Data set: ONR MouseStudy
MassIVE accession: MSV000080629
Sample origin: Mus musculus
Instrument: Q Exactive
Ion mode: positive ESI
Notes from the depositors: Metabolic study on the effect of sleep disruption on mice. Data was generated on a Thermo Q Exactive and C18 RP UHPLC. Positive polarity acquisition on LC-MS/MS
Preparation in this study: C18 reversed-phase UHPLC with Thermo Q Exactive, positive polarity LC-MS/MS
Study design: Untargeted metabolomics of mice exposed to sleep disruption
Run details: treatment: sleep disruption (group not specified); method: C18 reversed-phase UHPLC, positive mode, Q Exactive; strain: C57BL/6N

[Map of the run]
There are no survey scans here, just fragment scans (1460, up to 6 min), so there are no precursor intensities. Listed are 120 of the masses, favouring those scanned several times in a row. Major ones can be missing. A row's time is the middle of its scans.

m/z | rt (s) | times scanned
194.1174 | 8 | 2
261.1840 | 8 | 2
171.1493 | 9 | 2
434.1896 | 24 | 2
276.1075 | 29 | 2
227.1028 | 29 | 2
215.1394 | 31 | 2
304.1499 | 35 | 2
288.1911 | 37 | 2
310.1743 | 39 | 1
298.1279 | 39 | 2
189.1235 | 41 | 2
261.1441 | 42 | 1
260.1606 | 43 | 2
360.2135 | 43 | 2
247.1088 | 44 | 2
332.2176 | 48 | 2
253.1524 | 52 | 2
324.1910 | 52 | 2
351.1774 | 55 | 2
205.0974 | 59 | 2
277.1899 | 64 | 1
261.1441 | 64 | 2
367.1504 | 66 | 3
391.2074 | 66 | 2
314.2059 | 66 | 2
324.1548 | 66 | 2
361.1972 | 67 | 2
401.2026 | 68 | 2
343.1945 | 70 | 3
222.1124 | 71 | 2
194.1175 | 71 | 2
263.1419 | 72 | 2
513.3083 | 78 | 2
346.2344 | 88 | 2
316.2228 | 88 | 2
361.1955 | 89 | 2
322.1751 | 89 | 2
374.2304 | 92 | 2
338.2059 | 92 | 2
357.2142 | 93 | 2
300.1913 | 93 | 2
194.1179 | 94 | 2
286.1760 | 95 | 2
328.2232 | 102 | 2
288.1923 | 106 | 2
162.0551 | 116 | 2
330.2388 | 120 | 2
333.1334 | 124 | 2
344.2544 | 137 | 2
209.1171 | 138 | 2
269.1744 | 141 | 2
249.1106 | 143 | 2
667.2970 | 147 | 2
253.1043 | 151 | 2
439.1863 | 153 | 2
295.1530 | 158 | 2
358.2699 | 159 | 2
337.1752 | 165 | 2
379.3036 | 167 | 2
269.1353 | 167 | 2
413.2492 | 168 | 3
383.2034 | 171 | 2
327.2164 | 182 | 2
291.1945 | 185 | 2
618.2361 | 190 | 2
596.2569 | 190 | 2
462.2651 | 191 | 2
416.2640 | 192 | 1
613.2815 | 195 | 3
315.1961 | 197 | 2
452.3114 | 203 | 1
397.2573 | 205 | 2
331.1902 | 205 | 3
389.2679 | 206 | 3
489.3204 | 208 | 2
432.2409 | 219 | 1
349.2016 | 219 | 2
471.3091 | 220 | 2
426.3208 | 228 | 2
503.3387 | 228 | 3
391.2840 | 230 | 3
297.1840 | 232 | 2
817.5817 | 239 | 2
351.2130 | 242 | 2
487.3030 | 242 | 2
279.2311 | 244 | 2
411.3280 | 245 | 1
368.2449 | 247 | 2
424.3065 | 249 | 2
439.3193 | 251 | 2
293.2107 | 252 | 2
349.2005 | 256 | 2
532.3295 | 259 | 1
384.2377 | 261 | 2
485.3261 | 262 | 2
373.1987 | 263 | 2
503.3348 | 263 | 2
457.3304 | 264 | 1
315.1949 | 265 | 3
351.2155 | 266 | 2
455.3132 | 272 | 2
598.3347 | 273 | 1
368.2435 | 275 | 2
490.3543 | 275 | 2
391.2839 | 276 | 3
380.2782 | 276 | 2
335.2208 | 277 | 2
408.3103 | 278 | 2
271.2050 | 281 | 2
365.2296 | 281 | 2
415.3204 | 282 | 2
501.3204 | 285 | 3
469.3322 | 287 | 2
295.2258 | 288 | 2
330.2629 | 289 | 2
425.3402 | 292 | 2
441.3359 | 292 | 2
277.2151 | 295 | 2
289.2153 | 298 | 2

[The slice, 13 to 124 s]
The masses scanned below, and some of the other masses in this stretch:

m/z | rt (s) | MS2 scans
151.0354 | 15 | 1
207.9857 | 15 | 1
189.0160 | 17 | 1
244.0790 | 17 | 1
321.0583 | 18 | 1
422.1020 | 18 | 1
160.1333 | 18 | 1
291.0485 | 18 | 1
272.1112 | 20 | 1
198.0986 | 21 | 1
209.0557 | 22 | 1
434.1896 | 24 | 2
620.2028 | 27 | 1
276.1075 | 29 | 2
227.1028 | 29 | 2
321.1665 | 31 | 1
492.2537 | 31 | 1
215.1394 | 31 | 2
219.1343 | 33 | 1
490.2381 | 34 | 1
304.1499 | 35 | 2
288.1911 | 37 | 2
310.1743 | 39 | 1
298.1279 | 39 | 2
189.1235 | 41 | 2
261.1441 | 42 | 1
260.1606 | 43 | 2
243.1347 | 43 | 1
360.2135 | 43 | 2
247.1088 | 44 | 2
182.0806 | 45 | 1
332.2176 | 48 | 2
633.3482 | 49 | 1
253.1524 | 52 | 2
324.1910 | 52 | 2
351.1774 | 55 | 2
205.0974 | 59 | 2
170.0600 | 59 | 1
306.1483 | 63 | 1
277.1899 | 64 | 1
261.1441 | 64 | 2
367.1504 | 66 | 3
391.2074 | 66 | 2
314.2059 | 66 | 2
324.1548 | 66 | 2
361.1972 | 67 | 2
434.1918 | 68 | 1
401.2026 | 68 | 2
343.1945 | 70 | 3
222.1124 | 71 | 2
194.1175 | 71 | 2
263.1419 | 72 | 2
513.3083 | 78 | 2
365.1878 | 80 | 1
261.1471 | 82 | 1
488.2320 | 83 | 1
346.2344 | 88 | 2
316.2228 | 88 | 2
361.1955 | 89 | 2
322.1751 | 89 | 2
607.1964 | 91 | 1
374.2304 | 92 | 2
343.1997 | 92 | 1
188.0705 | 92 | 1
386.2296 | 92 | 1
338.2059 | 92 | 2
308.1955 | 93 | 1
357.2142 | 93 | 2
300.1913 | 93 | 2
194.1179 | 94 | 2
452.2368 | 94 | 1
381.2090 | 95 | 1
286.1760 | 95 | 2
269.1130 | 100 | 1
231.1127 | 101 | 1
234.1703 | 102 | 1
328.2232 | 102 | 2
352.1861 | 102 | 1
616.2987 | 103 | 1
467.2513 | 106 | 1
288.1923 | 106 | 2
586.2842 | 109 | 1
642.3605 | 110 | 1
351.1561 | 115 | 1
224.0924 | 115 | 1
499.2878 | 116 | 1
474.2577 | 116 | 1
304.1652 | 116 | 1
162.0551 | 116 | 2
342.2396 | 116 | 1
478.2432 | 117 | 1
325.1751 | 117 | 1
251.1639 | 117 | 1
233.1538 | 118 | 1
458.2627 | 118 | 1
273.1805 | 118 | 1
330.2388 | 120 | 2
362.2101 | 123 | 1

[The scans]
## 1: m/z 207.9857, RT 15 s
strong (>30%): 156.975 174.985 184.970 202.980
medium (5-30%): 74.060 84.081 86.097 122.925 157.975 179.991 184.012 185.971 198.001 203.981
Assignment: Likely inorganic or metal-containing ion. Confidence 0.80.

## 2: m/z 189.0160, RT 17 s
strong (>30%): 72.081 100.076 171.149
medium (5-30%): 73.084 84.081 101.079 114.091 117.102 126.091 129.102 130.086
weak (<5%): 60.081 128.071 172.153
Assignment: No confident formula. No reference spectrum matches.

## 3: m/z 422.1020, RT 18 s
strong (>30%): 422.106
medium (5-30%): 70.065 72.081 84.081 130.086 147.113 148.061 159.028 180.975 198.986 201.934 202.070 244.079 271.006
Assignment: Fragments with one fitting formula: 84.081 C5H10N+, 72.081 C4H10N+, 70.065 C4H8N+. Commonly read as 84.081 (lysine or pipecolate immonium), 70.065 (proline immonium), though other structures fit. No confident formula. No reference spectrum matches.

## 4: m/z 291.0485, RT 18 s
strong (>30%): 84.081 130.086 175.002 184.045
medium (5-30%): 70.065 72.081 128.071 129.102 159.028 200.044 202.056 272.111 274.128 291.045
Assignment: Fragments with one fitting formula: 84.081 C5H10N+, 72.081 C4H10N+, 70.065 C4H8N+. Commonly read as 84.081 (lysine or pipecolate immonium), 70.065 (proline immonium), though other structures fit. No confident formula. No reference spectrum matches.

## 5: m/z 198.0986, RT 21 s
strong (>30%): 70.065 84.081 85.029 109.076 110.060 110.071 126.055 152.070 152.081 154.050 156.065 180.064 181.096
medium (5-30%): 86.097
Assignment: Fragments with one fitting formula: 152.081 C7H10N3O+, 110.071 C5H8N3+, 109.076 C6H9N2+, 86.097 C5H12N+, 70.065 C4H8N+. Commonly read as 110.071 (histidine immonium), 86.097 (leucine or isoleucine immonium), 70.065 (proline immonium), though other structures fit. No confident formula. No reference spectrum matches.

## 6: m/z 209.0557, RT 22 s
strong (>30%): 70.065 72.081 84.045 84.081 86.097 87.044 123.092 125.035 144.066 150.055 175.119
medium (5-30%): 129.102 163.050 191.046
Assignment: Composition C9H9N2O4+; not identified further. May be an in-source fragment.

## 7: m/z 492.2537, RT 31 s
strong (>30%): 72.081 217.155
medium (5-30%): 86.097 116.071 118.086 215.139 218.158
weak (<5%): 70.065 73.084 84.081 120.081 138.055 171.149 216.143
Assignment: Fragments with one fitting formula: 118.086 C5H12NO2+, 116.071 C5H10NO2+, 86.097 C5H12N+, 72.081 C4H10N+. No confident formula. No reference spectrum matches.

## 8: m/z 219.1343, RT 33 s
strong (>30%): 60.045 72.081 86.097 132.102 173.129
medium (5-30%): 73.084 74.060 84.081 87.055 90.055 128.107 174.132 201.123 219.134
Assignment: Tentatively Serylleucine, CC(C)CC(NC(=O)C(N)CO)C(=O)O or a related isomer (C9H18N2O4, [M+H]+). Confidence 0.62. Likely class: Carboxylic acids and derivatives.
Ranked candidates for C9H18N2O4 [M+H]+: Serylleucine, CC(C)CC(NC(=O)C(N)CO)C(=O)O 0.19; Ser-Ile, CCC(C)C(NC(=O)C(N)CO)C(=O)O 0.19; other 0.62
Fragment ions: 219.134 C9H19N2O4+ precursor; 201.123 C9H17N2O3+ loss of H2O; 173.129 C8H17N2O2+ loss of CH2O2; 132.102 C6H14NO2+ loss of C3H5NO2; 128.107 C7H14NO+ loss of C2H5NO3; 90.055 C3H8NO2+; 87.055 C3H7N2O+; 86.097 C5H12N+; 84.081 C5H10N+; 74.060 C3H8NO+; 72.081 C4H10N+; 60.045 C2H6NO+

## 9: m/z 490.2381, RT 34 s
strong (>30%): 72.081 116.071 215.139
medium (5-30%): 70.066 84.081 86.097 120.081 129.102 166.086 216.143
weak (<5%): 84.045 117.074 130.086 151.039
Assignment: Best ion formula, uncertain: C21H36N3O10+. Confidence 0.71. Likely class: Carboxylic acids and derivatives.
Fragment ions: 215.139 C10H19N2O3+; 166.086 C9H12NO2+; 151.039 C8H7O3+; 129.102 C6H13N2O+; 120.081 C8H10N+; 116.071 C5H10NO2+; 86.097 C5H12N+; 84.081 C5H10N+; 72.081 C4H10N+; 70.066 C4H8N+

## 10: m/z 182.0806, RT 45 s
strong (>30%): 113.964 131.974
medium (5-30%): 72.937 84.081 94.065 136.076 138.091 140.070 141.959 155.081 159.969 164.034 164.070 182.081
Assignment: Composition C9H12NO3+; not identified further. This scan alone may not settle the call. Much of the strong signal is not assigned to this ion.

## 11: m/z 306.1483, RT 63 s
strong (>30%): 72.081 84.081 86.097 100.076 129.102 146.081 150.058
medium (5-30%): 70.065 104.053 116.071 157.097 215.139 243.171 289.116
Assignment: Fragments with one fitting formula: 146.081 C6H12NO3+, 116.071 C5H10NO2+, 86.097 C5H12N+, 84.081 C5H10N+, 72.081 C4H10N+, 70.065 C4H8N+. Commonly read as 86.097 (leucine or isoleucine immonium), 84.081 (lysine or pipecolate immonium), 70.065 (proline immonium), though other structures fit. Candidate ion formulas, none certain: C12H24N3O4S+ 0.24. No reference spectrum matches.

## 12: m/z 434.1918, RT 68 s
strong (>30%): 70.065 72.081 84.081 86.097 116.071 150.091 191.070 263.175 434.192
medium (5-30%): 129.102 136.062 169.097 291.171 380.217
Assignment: Fragments with one fitting formula: 116.071 C5H10NO2+, 86.097 C5H12N+, 84.081 C5H10N+, 72.081 C4H10N+, 70.065 C4H8N+. Commonly read as 86.097 (leucine or isoleucine immonium), 84.081 (lysine or pipecolate immonium), 70.065 (proline immonium), though other structures fit. Candidate ion formulas, none certain: C21H28N3O7+ 0.33. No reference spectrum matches.

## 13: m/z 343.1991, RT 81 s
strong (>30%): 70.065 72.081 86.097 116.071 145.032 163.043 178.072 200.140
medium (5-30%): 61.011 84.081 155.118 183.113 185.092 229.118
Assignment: Likely formula C15H26N4O5 ([M+H]+, ion C15H27N4O5+). Confidence 0.88. Likely class: Carboxylic acids and derivatives. This scan alone may not settle the call.
Ranked candidates for C15H26N4O5 [M+H]+: Asn-Ile-Pro, CCC(C)C(NC(=O)C(N)CC(N)=O)C(=O)N1CCCC1C(=O)O 0.10; Asn-Leu-Pro, CC(C)CC(NC(=O)C(N)CC(N)=O)C(=O)N1CCCC1C(=O)O 0.05; other 0.85
Fragment ions: 229.118 C10H17N2O4+; 200.140 C9H18N3O2+; 185.092 C8H13N2O3+; 183.113 C9H15N2O2+; 155.118 C8H15N2O+; 116.071 C5H10NO2+; 86.097 C5H12N+; 84.081 C5H10N+; 72.081 C4H10N+; 70.065 C4H8N+

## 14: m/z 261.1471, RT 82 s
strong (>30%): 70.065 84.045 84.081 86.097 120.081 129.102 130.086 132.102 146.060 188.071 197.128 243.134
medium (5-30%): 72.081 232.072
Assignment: Fragments with one fitting formula: 86.097 C5H12N+, 84.081 C5H10N+, 84.045 C4H6NO+, 72.081 C4H10N+, 70.065 C4H8N+. Commonly read as 86.097 (leucine or isoleucine immonium), 84.081 (lysine or pipecolate immonium), 84.045 (glutamate or glutamine fragment), though other structures fit. No confident formula. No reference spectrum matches.

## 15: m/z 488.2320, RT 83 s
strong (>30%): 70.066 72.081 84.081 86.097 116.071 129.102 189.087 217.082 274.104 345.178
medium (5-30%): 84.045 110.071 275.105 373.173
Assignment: Fragments with one fitting formula: 116.071 C5H10NO2+, 86.097 C5H12N+, 84.081 C5H10N+, 84.045 C4H6NO+, 72.081 C4H10N+, 70.066 C4H8N+. Commonly read as 86.097 (leucine or isoleucine immonium), 84.081 (lysine or pipecolate immonium), 84.045 (glutamate or glutamine fragment), though other structures fit. No confident formula. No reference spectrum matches.

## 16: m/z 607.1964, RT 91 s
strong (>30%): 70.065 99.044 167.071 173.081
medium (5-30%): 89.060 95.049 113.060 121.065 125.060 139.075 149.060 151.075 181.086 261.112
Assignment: Fragments with one fitting formula: 125.060 C7H9O2+, 89.060 C4H9O2+, 70.065 C4H8N+. Commonly read as 89.060 (polyethylene glycol unit), 70.065 (proline immonium), though other structures fit. Candidate ion formulas, none certain: C24H35N2O16+ 0.15. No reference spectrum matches.

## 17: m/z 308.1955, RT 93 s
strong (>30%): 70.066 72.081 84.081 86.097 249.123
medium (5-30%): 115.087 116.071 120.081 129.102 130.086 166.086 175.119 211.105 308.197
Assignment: Best ion formula, uncertain: C16H26N3O3+. Confidence 0.75.
Fragment ions: 308.197 C16H26N3O3+ precursor; 249.123 C13H17N2O3+ loss of C3H9N; 166.086 C9H12NO2+; 130.086 C6H12NO2+; 129.102 C6H13N2O+; 120.081 C8H10N+; 116.071 C5H10NO2+; 115.087 C5H11N2O+; 86.097 C5H12N+; 84.081 C5H10N+; 72.081 C4H10N+; 70.066 C4H8N+

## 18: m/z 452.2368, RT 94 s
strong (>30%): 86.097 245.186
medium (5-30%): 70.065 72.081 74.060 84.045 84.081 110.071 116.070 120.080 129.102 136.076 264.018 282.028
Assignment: Fragments with one fitting formula: 120.080 C8H10N+, 116.070 C5H10NO2+, 86.097 C5H12N+, 84.081 C5H10N+, 84.045 C4H6NO+, 74.060 C3H8NO+, 72.081 C4H10N+, 70.065 C4H8N+. Commonly read as 86.097 (leucine or isoleucine immonium), 84.081 (lysine or pipecolate immonium), 70.065 (proline immonium), though other structures fit. No confident formula. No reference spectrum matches.

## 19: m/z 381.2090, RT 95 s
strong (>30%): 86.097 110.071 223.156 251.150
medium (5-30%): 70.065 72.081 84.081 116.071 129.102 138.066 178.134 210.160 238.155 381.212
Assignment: Best ion formula, uncertain: C16H30N4NaO5+. This ion alone may not settle the call. Confidence 0.68.
Fragment ions: 381.212 C16H30N4NaO5+ precursor; 238.155 C12H20N3O2+; 223.156 C11H19N4O+; 210.160 C11H20N3O+; 178.134 C10H16N3+; 138.066 C6H8N3O+; 129.102 C6H13N2O+; 116.071 C5H10NO2+; 110.071 C5H8N3+; 86.097 C5H12N+; 84.081 C5H10N+; 72.081 C4H10N+; 70.065 C4H8N+

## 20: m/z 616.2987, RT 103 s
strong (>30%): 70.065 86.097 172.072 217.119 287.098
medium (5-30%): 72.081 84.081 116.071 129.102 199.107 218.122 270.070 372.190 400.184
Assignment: Fragments with one fitting formula: 116.071 C5H10NO2+, 86.097 C5H12N+, 84.081 C5H10N+, 72.081 C4H10N+, 70.065 C4H8N+. Commonly read as 86.097 (leucine or isoleucine immonium), 70.065 (proline immonium), though other structures fit. No confident formula. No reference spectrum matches.

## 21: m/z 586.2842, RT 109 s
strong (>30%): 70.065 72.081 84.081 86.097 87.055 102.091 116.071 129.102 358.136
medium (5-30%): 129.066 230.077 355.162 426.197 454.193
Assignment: Fragments with one fitting formula: 116.071 C5H10NO2+, 87.055 C3H7N2O+, 86.097 C5H12N+, 84.081 C5H10N+, 72.081 C4H10N+, 70.065 C4H8N+. Commonly read as 86.097 (leucine or isoleucine immonium), 84.081 (lysine or pipecolate immonium), 70.065 (proline immonium), though other structures fit. No confident formula. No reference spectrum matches.

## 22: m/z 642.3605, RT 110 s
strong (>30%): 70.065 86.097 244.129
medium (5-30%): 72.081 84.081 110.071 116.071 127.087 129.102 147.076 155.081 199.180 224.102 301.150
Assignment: Fragments with one fitting formula: 147.076 C5H11N2O3+, 116.071 C5H10NO2+, 86.097 C5H12N+, 84.081 C5H10N+, 72.081 C4H10N+, 70.065 C4H8N+. Commonly read as 86.097 (leucine or isoleucine immonium), 84.081 (lysine or pipecolate immonium), 70.065 (proline immonium), though other structures fit. No confident formula. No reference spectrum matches.

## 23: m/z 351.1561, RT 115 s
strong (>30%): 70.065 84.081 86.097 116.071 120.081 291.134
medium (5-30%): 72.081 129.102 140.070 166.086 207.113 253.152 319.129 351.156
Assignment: Likely formula C17H22N2O6 ([M+H]+, ion C17H23N2O6+). Confidence 0.82. Likely class: Carboxylic acids and derivatives.
Fragment ions: 351.156 C17H23N2O6+ precursor; 319.129 C16H19N2O5+ loss of CH4O; 291.134 C15H19N2O4+ loss of C2H4O2; 207.113 C11H15N2O2+; 166.086 C9H12NO2+; 140.070 C7H10NO2+; 129.102 C6H13N2O+; 120.081 C8H10N+; 116.071 C5H10NO2+; 86.097 C5H12N+; 84.081 C5H10N+; 72.081 C4H10N+; 70.065 C4H8N+

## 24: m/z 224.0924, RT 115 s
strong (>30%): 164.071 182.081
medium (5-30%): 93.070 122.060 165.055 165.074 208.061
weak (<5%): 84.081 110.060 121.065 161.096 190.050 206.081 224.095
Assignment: Likely formula C11H13NO4 ([M+H]+, ion C11H14NO4+). Confidence 0.96. Likely class: Phenylpropanoic acids.
Ranked candidates for C11H13NO4 [M+H]+: 3-(3-acetamido-4-hydroxyphenyl)propanoic acid, CC(=O)Nc1cc(CCC(=O)O)ccc1O 0.26; other 0.74
Fragment ions: 208.061 C10H10NO4+ loss of CH4; 182.081 C9H12NO3+ loss of C2H2O; 165.055 C9H9O3+ loss of C2H5NO; 164.071 C9H10NO2+ loss of C2H4O2; 122.060 C7H8NO+; 93.070 C7H9+

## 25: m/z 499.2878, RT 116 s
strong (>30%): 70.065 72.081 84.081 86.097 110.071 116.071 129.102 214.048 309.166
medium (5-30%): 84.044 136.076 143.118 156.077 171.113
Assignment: Likely formula C22H38N6O7 ([M+H]+, ion C22H39N6O7+). Confidence 0.76.
Ranked candidates for C22H38N6O7 [M+H]+: CC(C)C(NC(=O)C(N)CCC(N)=O)C(=O)NCC(=O)NC(C(=O)N1CCCC1C(=O)O)C(C)C (in silico) 0.11; other 0.89
Fragment ions: 171.113 C8H15N2O2+; 156.077 C6H10N3O2+; 143.118 C7H15N2O+; 136.076 C8H10NO+; 129.102 C6H13N2O+; 116.071 C5H10NO2+; 110.071 C5H8N3+; 86.097 C5H12N+; 84.081 C5H10N+; 84.044 C4H6NO+; 72.081 C4H10N+; 70.065 C4H8N+

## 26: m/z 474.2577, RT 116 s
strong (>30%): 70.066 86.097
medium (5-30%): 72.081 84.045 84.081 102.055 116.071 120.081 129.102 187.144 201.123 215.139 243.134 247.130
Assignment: Likely formula C20H35N5O8 ([M+H]+, ion C20H36N5O8+). Confidence 0.74.
Fragment ions: 247.130 C10H19N2O5+; 243.134 C11H19N2O4+; 215.139 C10H19N2O3+; 201.123 C9H17N2O3+; 187.144 C9H19N2O2+; 129.102 C6H13N2O+; 120.081 C8H10N+; 116.071 C5H10NO2+; 102.055 C4H8NO2+; 86.097 C5H12N+; 84.081 C5H10N+; 84.045 C4H6NO+; 72.081 C4H10N+; 70.066 C4H8N+

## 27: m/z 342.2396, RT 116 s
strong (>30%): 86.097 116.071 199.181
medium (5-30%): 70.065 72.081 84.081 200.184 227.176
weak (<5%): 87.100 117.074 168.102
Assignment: Tentatively Ile-Ile-Pro, CCC(C)C(N)C(=O)NC(C(=O)N1CCCC1C(=O)O)C(C)CC or a related isomer (C17H31N3O4, [M+H]+). Confidence 0.52. Likely class: Carboxylic acids and derivatives.
Ranked candidates for C17H31N3O4 [M+H]+: Ile-Ile-Pro, CCC(C)C(N)C(=O)NC(C(=O)N1CCCC1C(=O)O)C(C)CC 0.25; Ile-Leu-Pro, CCC(C)C(N)C(=O)NC(CC(C)C)C(=O)N1CCCC1C(=O)O 0.08; Leu-Ile-Pro, CCC(C)C(NC(=O)C(N)CC(C)C)C(=O)N1CCCC1C(=O)O 0.05; Leu-Leu-Pro, CC(C)CC(N)C(=O)NC(CC(C)C)C(=O)N1CCCC1C(=O)O 0.05; other 0.57
Fragment ions: 227.176 C12H23N2O2+; 199.181 C11H23N2O+; 116.071 C5H10NO2+; 86.097 C5H12N+; 84.081 C5H10N+; 72.081 C4H10N+; 70.065 C4H8N+

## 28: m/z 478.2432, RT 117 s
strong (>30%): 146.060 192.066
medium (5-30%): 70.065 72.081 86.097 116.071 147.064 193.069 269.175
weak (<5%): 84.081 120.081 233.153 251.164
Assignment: Best ion formula, uncertain: C25H36NO8+. Confidence 0.61.
Fragment ions: 269.175 C15H25O4+; 251.164 C15H23O3+; 233.153 C15H21O2+; 192.066 C10H10NO3+; 146.060 C9H8NO+; 116.071 C5H10NO2+; 86.097 C5H12N+; 84.081 C5H10N+; 72.081 C4H10N+; 70.065 C4H8N+

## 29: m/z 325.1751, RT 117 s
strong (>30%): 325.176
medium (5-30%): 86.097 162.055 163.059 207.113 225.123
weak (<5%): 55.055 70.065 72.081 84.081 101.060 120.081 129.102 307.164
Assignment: Best ion formula, uncertain: C16H25N2O5+. This scan alone may not settle the call. Confidence 0.78.
Fragment ions: 325.176 C16H25N2O5+ precursor; 307.164 C16H23N2O4+ loss of H2O; 225.123 C11H17N2O3+; 207.113 C11H15N2O2+; 162.055 C9H8NO2+; 129.102 C6H13N2O+; 120.081 C8H10N+; 101.060 C5H9O2+; 86.097 C5H12N+; 84.081 C5H10N+; 72.081 C4H10N+; 70.065 C4H8N+; 55.055 C4H7+

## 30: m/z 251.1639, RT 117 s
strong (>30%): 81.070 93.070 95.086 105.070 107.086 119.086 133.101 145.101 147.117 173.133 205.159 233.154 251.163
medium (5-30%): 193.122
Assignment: Losses from the precursor: H2O to 233.154, CH2O2 to 205.159. Fragments with one fitting formula: 173.133 C13H17+, 147.117 C11H15+, 145.101 C11H13+, 119.086 C9H11+, 107.086 C8H11+, 105.070 C8H9+, 95.086 C7H11+, 93.070 C7H9+, 81.070 C6H9+. No confident formula. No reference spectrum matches.

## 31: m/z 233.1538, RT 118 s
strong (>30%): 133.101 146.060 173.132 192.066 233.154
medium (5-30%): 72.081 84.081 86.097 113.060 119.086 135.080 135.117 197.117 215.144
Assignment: Losses from the precursor: H2O to 215.144, C2H4O2 to 173.132. Fragments with one fitting formula: 173.132 C13H17+, 135.117 C10H15+, 119.086 C9H11+, 86.097 C5H12N+, 84.081 C5H10N+, 72.081 C4H10N+. Commonly read as 86.097 (leucine or isoleucine immonium), 84.081 (lysine or pipecolate immonium), though other structures fit. No confident formula. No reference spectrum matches.

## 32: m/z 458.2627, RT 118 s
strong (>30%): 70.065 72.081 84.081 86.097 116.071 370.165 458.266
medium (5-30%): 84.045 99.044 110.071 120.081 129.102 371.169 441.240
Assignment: Fragments with one fitting formula: 120.081 C8H10N+, 116.071 C5H10NO2+, 86.097 C5H12N+, 84.081 C5H10N+, 84.045 C4H6NO+, 72.081 C4H10N+, 70.065 C4H8N+. Commonly read as 86.097 (leucine or isoleucine immonium), 84.081 (lysine or pipecolate immonium), 70.065 (proline immonium), though other structures fit. No confident formula. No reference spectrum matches.

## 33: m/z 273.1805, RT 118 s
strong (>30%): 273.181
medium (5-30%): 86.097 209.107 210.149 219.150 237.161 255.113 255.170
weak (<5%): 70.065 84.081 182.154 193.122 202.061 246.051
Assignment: Best ion formula, uncertain: C13H25N2O4+. This scan alone may not settle the call. Confidence 0.76.
Fragment ions: 273.181 C13H25N2O4+ precursor; 255.170 C13H23N2O3+ loss of H2O; 237.161 C13H21N2O2+ loss of 2 H2O; 219.150 C13H19N2O+ loss of 3 H2O; 210.149 C12H20NO2+ loss of CH5NO2; 193.122 C12H17O2+; 182.154 C11H20NO+ loss of C2H5NO3; 86.097 C5H12N+; 84.081 C5H10N+; 70.065 C4H8N+

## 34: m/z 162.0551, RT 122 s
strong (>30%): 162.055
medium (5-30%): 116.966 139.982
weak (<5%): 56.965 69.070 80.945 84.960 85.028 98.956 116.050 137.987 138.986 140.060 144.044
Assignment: Reads as magnesium adduct ion (MgC3H12N3OS+). Confidence 0.56.

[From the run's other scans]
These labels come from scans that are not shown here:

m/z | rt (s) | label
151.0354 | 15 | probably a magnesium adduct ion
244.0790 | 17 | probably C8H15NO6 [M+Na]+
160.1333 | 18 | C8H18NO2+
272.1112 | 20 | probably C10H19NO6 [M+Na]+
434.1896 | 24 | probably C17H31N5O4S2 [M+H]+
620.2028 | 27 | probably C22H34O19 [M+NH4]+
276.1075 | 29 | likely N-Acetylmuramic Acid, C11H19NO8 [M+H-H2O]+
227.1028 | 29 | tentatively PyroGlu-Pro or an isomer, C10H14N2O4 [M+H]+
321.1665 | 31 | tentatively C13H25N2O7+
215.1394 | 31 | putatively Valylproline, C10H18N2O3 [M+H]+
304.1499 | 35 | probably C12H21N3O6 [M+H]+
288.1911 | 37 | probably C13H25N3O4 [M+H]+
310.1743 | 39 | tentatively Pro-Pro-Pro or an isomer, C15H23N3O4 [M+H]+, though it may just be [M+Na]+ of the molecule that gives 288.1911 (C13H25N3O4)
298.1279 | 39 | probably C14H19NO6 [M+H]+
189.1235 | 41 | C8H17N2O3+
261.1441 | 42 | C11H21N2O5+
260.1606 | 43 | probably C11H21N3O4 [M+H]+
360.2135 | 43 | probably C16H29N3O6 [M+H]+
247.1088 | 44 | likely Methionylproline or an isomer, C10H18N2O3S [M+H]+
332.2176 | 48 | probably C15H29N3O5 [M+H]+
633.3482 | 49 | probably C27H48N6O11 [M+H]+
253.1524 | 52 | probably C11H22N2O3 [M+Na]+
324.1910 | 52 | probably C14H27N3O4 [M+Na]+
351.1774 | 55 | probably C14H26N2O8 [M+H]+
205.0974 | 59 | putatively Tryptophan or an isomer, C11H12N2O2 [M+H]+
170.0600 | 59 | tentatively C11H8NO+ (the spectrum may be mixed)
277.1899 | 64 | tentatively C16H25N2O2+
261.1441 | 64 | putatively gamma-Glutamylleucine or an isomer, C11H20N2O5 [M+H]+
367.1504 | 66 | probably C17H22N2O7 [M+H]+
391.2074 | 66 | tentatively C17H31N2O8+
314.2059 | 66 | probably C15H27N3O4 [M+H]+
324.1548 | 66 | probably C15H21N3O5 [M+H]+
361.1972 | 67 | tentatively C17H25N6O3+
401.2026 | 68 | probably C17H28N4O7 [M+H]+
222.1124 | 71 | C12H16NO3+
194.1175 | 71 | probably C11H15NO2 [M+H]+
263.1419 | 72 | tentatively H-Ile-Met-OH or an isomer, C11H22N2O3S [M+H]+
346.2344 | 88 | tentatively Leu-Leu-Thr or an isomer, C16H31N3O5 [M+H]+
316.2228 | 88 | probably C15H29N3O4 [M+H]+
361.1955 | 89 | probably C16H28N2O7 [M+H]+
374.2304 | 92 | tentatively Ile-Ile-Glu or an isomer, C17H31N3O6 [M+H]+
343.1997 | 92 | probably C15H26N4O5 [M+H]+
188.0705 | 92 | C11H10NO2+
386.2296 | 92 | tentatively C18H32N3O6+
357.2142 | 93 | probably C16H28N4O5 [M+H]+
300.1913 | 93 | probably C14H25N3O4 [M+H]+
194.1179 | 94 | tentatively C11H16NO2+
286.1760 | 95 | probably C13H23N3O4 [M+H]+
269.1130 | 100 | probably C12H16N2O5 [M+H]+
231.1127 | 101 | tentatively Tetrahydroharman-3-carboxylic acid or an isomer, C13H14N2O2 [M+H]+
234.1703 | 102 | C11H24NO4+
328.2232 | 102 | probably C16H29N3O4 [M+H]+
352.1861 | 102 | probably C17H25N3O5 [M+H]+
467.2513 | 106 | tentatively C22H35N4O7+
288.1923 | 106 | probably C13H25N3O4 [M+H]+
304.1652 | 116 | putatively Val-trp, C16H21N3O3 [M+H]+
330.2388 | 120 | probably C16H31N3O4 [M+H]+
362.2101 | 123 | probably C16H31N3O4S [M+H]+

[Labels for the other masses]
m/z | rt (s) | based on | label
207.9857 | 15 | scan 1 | probably an inorganic or metal-containing ion
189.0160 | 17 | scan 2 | unknown
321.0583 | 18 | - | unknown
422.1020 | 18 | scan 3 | unknown
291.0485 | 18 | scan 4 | unknown
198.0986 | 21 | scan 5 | unknown
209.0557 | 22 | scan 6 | probably C9H9N2O4+
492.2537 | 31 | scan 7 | unknown
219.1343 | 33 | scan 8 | tentatively Serylleucine or an isomer, C9H18N2O4 [M+H]+
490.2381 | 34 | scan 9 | tentatively C21H36N3O10+
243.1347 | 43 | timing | probably [M+H-NH3]+ of the molecule that gives 260.1606 (C11H21N3O4)
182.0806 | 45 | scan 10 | probably C9H12NO3+ (the spectrum may be mixed)
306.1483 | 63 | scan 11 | unknown
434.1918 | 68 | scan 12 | unknown
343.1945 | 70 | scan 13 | probably C15H26N4O5 [M+H]+
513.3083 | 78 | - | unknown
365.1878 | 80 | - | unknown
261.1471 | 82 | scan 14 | unknown
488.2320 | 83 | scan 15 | unknown
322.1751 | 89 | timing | probably [M+Na]+ of the molecule that gives 300.1913 (C14H25N3O4)
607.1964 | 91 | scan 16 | unknown
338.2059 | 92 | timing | probably [M+Na]+ of the molecule that gives 316.2228 (C15H29N3O4)
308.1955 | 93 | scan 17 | tentatively C16H26N3O3+
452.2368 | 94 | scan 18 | unknown
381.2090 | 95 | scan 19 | tentatively C16H30N4NaO5+
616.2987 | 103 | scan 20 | unknown
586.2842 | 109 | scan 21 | unknown
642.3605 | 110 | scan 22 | unknown
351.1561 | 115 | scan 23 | probably C17H22N2O6 [M+H]+
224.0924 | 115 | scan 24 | probably C11H13NO4 [M+H]+
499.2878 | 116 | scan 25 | probably C22H38N6O7 [M+H]+
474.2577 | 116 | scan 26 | probably C20H35N5O8 [M+H]+
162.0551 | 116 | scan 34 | probably a magnesium adduct ion
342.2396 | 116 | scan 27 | tentatively Ile-Ile-Pro or an isomer, C17H31N3O4 [M+H]+
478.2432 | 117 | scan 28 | tentatively C25H36NO8+
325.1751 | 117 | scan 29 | tentatively C16H25N2O5+
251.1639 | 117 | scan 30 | unknown
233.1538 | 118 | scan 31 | unknown
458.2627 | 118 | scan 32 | unknown
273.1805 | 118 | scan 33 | tentatively C13H25N2O4+

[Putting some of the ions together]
- At 43 s, 2 masses probably come from one molecule, C11H21N3O4: 260.1606 [M+H]+ and 243.1347 [M+H-NH3]+.
- At 88 s, 2 masses probably come from one molecule, C15H29N3O4: 316.2228 [M+H]+ and 338.2059 [M+Na]+.
- At 93 s, 2 masses probably come from one molecule, C14H25N3O4: 300.1913 [M+H]+ and 322.1751 [M+Na]+.